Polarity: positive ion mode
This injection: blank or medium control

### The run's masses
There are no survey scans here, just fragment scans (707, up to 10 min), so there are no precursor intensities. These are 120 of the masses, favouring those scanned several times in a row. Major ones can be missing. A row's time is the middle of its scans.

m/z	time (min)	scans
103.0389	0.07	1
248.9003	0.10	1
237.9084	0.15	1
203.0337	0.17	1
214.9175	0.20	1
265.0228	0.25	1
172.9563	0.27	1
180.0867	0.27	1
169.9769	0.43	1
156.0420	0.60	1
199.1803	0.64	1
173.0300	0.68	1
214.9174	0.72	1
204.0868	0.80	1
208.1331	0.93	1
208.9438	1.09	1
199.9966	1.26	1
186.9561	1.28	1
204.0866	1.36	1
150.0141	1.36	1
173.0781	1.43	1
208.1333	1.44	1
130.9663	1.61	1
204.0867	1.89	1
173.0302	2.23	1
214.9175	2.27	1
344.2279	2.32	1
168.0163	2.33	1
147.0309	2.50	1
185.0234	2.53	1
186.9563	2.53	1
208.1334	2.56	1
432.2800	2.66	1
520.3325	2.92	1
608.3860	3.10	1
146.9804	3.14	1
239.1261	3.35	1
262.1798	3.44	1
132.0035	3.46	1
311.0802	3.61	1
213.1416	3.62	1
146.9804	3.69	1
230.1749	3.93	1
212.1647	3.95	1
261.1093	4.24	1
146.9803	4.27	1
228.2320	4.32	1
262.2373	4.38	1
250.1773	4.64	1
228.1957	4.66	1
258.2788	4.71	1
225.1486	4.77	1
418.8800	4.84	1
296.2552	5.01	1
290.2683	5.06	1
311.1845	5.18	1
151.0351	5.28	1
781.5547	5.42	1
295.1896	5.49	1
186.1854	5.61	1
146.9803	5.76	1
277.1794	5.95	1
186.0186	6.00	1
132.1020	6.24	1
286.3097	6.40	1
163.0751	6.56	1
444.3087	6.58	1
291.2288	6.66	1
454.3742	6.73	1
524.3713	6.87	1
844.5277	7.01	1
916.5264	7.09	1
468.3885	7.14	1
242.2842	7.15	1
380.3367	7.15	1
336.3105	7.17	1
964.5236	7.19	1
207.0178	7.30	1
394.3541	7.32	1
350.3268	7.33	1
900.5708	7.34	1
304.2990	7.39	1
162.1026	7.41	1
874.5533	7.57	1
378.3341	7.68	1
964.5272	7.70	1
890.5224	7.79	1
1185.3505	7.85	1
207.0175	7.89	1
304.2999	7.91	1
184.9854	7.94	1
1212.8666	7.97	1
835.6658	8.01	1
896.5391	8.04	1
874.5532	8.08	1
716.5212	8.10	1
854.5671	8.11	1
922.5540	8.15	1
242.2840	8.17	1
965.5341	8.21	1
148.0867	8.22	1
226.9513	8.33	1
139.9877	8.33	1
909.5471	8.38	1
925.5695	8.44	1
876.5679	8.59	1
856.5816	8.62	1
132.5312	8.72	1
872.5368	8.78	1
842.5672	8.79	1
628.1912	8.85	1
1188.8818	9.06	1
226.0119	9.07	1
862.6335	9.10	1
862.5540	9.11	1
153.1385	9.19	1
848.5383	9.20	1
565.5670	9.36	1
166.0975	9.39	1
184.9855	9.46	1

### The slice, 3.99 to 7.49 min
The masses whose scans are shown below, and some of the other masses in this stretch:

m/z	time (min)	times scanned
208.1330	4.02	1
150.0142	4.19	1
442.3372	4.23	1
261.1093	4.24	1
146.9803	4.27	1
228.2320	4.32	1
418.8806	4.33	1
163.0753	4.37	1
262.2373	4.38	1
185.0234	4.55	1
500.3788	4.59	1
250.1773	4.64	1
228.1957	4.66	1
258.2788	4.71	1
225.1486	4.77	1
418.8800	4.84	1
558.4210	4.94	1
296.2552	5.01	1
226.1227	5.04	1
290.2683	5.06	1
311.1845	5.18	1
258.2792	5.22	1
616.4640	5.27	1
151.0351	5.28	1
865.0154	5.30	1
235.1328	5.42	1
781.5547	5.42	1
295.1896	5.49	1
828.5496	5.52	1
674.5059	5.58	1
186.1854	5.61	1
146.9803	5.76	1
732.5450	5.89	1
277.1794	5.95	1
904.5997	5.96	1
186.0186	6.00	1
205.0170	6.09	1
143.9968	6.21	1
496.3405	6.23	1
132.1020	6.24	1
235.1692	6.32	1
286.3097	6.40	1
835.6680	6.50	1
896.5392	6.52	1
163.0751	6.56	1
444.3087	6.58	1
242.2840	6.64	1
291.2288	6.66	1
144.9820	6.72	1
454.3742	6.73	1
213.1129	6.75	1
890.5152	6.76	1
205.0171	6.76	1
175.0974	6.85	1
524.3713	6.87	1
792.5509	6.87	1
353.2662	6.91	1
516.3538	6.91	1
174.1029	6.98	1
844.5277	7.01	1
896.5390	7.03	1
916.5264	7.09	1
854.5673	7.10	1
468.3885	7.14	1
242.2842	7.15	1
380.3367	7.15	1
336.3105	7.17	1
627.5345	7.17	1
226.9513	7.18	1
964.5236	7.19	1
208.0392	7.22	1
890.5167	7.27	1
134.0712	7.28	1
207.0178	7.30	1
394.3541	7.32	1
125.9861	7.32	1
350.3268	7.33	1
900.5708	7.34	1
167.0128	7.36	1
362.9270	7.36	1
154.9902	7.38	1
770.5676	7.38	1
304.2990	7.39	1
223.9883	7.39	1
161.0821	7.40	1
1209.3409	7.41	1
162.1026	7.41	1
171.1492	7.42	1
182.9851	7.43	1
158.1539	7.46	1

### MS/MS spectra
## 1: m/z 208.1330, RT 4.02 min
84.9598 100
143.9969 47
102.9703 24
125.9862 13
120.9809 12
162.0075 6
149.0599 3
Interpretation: Ion formula probably C12H18NO2+. Much of the strong signal is not assigned to this ion.

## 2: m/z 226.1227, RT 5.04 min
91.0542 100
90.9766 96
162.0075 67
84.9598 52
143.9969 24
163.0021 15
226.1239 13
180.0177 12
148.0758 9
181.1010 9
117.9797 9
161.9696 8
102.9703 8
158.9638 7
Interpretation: Ion formula probably C15H16NO+. Much of the strong signal is not assigned to this ion.

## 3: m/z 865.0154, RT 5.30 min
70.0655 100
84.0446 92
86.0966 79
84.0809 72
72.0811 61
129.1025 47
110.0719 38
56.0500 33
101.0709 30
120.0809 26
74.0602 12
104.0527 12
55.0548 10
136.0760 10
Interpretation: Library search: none. Formula: undetermined.

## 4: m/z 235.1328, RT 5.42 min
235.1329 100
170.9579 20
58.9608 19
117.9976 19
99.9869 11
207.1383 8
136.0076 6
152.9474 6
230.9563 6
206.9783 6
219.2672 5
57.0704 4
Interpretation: Composition C14H19O3+; not identified further. A better scan would help confirm this.

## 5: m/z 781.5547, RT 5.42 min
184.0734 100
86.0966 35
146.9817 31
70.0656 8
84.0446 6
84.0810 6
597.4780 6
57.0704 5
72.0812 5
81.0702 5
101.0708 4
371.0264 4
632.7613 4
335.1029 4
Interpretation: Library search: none. Formula: undetermined.

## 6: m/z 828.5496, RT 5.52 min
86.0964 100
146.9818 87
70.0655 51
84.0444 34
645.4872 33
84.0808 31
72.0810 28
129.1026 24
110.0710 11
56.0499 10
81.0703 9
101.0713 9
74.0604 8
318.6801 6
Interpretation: Likely formula C46H80NO8P ([M+Na]+, ion C46H80NNaO8P+). Confidence 0.82.
Fragment ions: 146.9818 C2H5NaO4P+ | 86.0964 C5H12N+ | 84.0808 C5H10N+ | 84.0444 C4H6NO+ | 81.0703 C6H9+ | 74.0604 C3H8NO+ | 72.0810 C4H10N+ | 70.0655 C4H8N+ | 56.0499 C3H6N+

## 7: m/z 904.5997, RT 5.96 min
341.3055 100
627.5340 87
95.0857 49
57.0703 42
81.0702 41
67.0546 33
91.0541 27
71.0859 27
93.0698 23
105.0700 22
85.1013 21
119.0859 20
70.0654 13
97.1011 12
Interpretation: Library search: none. Formula: undetermined.

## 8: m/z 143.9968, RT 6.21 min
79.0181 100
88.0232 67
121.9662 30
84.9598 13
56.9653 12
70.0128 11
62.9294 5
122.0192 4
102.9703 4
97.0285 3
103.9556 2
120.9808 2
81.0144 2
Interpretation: Reads as inorganic or metal-containing ion. A better scan would help confirm this. Confidence 0.78.

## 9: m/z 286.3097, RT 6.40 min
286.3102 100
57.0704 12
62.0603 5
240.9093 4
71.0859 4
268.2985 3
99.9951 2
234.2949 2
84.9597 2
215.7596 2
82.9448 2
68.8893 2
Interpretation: Likely formula C18H39NO ([M+H]+, ion C18H40NO+). A better scan would help confirm this. Confidence 0.84.
Fragment ions: 286.3102 C18H40NO+ precursor | 71.0859 C5H11+ | 62.0603 C2H8NO+ | 57.0704 C4H9+

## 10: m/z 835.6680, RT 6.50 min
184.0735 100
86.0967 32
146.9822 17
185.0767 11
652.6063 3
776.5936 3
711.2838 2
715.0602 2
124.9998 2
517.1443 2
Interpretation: Ion formula probably C47H93N2NaO6P+. Confidence 0.60.
Fragment ions: 146.9822 C2H5NaO4P+ | 86.0967 C5H12N+

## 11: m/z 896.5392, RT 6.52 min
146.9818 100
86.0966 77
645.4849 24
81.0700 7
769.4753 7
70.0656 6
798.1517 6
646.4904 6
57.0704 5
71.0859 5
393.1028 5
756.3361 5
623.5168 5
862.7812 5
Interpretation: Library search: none. Formula: undetermined.

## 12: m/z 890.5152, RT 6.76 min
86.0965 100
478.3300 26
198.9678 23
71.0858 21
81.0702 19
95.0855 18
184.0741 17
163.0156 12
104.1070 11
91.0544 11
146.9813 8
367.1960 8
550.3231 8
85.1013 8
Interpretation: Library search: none. Formula: undetermined.

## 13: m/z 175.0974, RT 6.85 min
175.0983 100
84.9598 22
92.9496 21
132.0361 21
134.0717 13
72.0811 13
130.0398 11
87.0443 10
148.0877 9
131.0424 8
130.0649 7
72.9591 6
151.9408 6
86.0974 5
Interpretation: Ion formula probably C9H11N4+.

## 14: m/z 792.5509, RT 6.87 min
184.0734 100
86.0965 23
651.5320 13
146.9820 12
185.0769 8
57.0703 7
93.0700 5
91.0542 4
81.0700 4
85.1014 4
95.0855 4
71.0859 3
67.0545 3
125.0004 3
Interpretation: Ion formula probably C45H79NO8P+. Confidence 0.85.
Fragment ions: 184.0734 C5H15NO4P+ | 93.0700 C7H9+ | 86.0965 C5H12N+ | 57.0703 C4H9+

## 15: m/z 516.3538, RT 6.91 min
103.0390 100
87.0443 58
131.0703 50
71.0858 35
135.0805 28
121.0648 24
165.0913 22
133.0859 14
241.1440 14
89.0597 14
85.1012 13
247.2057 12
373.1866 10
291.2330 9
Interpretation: [M+NH4]+ of C27H46O8; a weak lead is CCCCCCCCCc1ccc(OCCOCCOCCOCCOCCOCC(=O)O)cc1 or something close to it. Confidence 0.51.
Ranked candidates for C27H46O8 [M+NH4]+: CCCCCCCCCc1ccc(OCCOCCOCCOCCOCCOCC(=O)O)cc1 0.34 | CCCCCCC(C)(C)c1ccc(OCCOCCOCCOCCOCCOCC(=O)O)cc1 (in silico) 0.03 | other 0.63
Fragment ions: 373.1866 C18H29O8+ | 291.2330 C19H31O2+ | 247.2057 C17H27O+ | 241.1440 C13H21O4+ | 165.0913 C10H13O2+ | 135.0805 C9H11O+ | 131.0703 C6H11O3+ | 121.0648 C8H9O+ | 103.0390 C4H7O3+ | 87.0443 C4H7O2+ | 85.1012 C6H13+ | 71.0858 C5H11+

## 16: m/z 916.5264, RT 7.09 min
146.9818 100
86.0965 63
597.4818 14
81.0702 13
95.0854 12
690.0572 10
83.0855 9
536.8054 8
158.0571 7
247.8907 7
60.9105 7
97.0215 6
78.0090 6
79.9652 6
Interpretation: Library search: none. Formula: undetermined.

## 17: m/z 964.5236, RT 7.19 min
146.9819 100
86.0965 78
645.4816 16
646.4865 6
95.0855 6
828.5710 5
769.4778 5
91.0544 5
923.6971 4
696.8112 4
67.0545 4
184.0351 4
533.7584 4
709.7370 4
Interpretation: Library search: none. Formula: undetermined.

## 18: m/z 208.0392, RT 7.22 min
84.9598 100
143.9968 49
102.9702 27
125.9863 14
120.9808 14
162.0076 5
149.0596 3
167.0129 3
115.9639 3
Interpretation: Probably not a sample metabolite as such: calcium adduct ion, CaC7H10N3O2+. Confidence 0.80.

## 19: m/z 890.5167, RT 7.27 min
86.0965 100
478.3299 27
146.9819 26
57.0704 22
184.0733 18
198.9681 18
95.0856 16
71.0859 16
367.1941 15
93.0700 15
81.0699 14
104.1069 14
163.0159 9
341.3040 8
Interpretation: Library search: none. Formula: undetermined.

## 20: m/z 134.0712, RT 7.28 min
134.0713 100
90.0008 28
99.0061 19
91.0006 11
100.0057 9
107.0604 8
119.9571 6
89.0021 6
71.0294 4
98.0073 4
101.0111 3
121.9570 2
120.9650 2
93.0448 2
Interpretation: Composition C7H8N3+; not identified further. A better scan would help confirm this.

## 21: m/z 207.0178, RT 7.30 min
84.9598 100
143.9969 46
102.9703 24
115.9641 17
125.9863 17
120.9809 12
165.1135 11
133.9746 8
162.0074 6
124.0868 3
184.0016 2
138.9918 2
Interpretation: Reads as inorganic or metal-containing ion. Confidence 0.80.

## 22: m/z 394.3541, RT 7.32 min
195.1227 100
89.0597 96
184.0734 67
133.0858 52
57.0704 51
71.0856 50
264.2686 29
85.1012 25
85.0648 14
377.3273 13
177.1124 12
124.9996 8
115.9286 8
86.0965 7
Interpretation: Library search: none. Formula: undetermined. Losses from the precursor: NH3 to 377.3273.

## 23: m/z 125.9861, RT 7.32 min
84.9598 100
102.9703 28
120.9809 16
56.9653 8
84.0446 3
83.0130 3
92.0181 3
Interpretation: Probably not a sample metabolite as such: calcium adduct ion, CaC3H4NO2+. Confidence 0.65.

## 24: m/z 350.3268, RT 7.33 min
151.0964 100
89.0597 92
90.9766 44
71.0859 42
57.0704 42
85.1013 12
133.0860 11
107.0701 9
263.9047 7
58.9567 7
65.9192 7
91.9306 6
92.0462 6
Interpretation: [M+NH4]+ of C19H40O4; a weak lead is 2-[2-(2-tridecoxyethoxy)ethoxy]ethanol, CCCCCCCCCCCCCOCCOCCOCCO or something close to it. Confidence 0.52.
Ranked candidates for C19H40O4 [M+NH4]+: 2-[2-(2-tridecoxyethoxy)ethoxy]ethanol, CCCCCCCCCCCCCOCCOCCOCCO 0.38 | 2-[2-[2-(11-methyldodecoxy)ethoxy]ethoxy]ethanol, CC(C)CCCCCCCCCCOCCOCCOCCO 0.07 | other 0.55
Fragment ions: 151.0964 C6H15O4+ | 107.0701 C4H11O3+ | 85.1013 C6H13+ | 71.0859 C5H11+ | 57.0704 C4H9+

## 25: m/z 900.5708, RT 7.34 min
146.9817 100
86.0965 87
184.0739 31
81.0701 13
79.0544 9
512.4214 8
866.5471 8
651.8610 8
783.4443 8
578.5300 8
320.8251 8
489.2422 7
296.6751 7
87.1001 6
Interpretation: Ion formula probably C49H84NNaO10P+. Another ion of the same compound would help confirm this. Confidence 0.81.
Fragment ions: 146.9817 C2H5NaO4P+ | 86.0965 C5H12N+ | 81.0701 C6H9+ | 79.0544 C6H7+

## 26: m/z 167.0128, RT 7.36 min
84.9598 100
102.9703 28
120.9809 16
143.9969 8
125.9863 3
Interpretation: Reads as inorganic or metal-containing ion. Confidence 0.80.

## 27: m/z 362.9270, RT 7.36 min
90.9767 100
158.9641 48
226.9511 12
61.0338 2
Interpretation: Reads as salt cluster ion. Confidence 0.94.

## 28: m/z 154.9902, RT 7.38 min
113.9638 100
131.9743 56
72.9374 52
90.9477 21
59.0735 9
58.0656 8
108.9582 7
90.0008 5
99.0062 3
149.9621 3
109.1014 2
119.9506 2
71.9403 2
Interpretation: Reads as inorganic or metal-containing ion. Confidence 0.80.

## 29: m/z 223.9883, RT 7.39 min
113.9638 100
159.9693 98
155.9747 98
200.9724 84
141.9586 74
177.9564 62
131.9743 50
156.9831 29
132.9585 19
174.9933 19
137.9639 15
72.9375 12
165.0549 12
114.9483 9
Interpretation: Reads as inorganic or metal-containing ion. Confidence 0.80.

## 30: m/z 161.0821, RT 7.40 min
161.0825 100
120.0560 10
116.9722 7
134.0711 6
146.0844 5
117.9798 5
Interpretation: Composition C8H9N4+; not identified further.

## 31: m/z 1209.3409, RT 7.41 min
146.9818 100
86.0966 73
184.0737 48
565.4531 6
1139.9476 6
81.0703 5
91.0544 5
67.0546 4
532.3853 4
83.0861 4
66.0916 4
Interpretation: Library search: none. Formula: undetermined.

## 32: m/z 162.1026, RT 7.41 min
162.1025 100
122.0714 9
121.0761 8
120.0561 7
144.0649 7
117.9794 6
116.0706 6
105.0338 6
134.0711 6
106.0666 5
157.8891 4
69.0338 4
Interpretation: Ion formula probably C9H12N3+.

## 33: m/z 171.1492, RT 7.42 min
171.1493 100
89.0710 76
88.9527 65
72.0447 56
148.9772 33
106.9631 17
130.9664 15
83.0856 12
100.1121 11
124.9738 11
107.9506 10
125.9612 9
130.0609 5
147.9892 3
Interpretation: Likely formula C9H18N2O ([M+H]+, ion C9H19N2O+).

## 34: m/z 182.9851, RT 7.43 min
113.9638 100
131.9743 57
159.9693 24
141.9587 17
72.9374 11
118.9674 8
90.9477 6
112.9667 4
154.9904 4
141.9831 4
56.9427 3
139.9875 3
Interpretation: Reads as inorganic or metal-containing ion. Confidence 0.80.

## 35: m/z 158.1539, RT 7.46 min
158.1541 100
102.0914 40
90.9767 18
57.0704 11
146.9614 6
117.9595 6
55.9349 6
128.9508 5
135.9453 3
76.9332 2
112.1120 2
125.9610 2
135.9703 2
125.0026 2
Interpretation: Likely formula C9H19NO ([M+H]+, ion C9H20NO+). Confidence 0.87.
Ranked candidates for C9H19NO [M+H]+: 3-methyl-N-(2-methylpropyl)butanamide, CC(C)CNC(=O)CC(C)C 0.06 | N-(2-methylpropyl)pentanamide, CCCCC(=O)NCC(C)C 0.06 | N,N-dibutylformamide, CCCCN(C=O)CCCC 0.05 | other 0.83
Fragment ions: 158.1541 C9H20NO+ precursor | 112.1120 C7H14N+ loss of C2H6O | 102.0914 C5H12NO+ loss of C4H8 | 57.0704 C4H9+

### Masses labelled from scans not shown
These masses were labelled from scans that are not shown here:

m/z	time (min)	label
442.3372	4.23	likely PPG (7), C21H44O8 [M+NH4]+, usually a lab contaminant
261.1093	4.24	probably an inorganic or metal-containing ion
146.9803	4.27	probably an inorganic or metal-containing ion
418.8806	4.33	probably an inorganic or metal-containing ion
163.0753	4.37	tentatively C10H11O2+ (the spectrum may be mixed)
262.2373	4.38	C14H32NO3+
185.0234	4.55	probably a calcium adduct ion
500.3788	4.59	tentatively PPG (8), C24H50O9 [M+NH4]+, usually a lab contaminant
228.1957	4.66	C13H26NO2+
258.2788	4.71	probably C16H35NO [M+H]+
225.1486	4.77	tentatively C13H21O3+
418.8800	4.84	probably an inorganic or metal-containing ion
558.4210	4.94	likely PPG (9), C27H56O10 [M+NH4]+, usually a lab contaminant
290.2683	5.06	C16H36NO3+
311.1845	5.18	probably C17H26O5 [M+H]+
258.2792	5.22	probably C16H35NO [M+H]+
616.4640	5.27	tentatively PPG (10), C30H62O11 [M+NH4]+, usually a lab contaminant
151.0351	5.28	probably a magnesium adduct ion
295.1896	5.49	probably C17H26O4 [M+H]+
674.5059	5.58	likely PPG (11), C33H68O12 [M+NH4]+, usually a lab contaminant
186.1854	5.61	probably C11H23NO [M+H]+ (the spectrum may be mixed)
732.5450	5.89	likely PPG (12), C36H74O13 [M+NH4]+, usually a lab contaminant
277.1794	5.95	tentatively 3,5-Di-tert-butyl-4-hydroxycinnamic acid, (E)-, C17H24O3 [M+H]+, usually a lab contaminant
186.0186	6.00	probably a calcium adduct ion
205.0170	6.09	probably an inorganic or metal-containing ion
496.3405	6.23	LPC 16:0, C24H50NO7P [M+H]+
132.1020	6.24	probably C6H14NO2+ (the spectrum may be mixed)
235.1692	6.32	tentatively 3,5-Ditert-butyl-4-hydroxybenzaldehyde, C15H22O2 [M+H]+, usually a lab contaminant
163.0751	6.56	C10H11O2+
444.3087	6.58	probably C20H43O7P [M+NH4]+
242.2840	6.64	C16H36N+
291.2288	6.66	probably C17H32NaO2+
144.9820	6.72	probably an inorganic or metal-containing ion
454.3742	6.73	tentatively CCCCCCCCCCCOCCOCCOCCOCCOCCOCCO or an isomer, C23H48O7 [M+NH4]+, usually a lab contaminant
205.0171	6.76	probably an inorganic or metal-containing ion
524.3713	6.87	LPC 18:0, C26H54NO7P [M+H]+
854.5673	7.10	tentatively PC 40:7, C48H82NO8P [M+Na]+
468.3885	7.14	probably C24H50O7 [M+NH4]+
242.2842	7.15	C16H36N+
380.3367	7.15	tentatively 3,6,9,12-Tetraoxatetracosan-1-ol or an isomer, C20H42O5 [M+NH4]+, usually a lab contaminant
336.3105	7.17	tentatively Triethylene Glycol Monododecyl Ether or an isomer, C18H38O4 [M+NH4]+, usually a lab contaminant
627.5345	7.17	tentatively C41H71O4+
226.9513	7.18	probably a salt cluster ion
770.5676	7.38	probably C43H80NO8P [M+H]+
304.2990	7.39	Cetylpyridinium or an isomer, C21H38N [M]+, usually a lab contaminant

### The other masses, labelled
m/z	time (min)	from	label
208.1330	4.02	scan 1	tentatively C12H18NO2+ (the spectrum may be mixed)
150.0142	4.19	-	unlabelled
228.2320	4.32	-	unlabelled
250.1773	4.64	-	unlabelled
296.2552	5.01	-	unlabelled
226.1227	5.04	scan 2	tentatively C15H16NO+ (the spectrum may be mixed)
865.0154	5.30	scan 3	unlabelled
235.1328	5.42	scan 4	probably C14H19O3+
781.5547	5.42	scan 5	unlabelled
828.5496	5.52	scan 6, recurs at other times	probably C46H80NO8P [M+Na]+ (perhaps background, or a peak's tail)
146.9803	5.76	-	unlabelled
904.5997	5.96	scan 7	unlabelled
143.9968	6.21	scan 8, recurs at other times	probably an inorganic or metal-containing ion (perhaps background, or a peak's tail)
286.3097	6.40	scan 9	probably C18H39NO [M+H]+
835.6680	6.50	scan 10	tentatively C47H93N2NaO6P+
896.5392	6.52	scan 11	unlabelled
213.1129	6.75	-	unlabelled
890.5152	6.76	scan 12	unlabelled
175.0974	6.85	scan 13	tentatively C9H11N4+
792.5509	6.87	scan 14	tentatively C45H79NO8P+
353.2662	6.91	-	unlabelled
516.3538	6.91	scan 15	tentatively CCCCCCCCCc1ccc(OCCOCCOCCOCCOCCOCC(=O)O)cc1 or an isomer, C27H46O8 [M+NH4]+, usually a lab contaminant
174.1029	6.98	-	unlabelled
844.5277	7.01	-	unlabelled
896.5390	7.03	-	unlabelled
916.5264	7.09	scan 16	unlabelled
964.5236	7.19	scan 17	unlabelled
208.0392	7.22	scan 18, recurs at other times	probably a calcium adduct ion (perhaps background, or a peak's tail)
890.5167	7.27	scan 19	unlabelled
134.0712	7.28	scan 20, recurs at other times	probably C7H8N3+ (perhaps background, or a peak's tail)
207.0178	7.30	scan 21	probably an inorganic or metal-containing ion
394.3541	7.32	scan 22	unlabelled
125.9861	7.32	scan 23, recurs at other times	probably a calcium adduct ion (perhaps background, or a peak's tail)
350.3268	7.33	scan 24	tentatively 2-[2-(2-tridecoxyethoxy)ethoxy]ethanol or an isomer, C19H40O4 [M+NH4]+, usually a lab contaminant
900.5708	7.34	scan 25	tentatively C49H84NNaO10P+
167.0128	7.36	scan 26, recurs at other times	probably an inorganic or metal-containing ion (perhaps background, or a peak's tail)
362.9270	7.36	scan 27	probably a salt cluster ion
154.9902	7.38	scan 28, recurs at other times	probably an inorganic or metal-containing ion (perhaps background, or a peak's tail)
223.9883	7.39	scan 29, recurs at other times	probably an inorganic or metal-containing ion (perhaps background, or a peak's tail)
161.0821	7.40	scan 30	probably C8H9N4+
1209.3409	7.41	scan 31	unlabelled
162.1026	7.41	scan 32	tentatively C9H12N3+
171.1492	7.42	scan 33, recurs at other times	probably C9H18N2O [M+H]+ (perhaps background, or a peak's tail)
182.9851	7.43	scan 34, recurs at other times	probably an inorganic or metal-containing ion (perhaps background, or a peak's tail)
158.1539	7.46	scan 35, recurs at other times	probably C9H19NO [M+H]+ (perhaps background, or a peak's tail)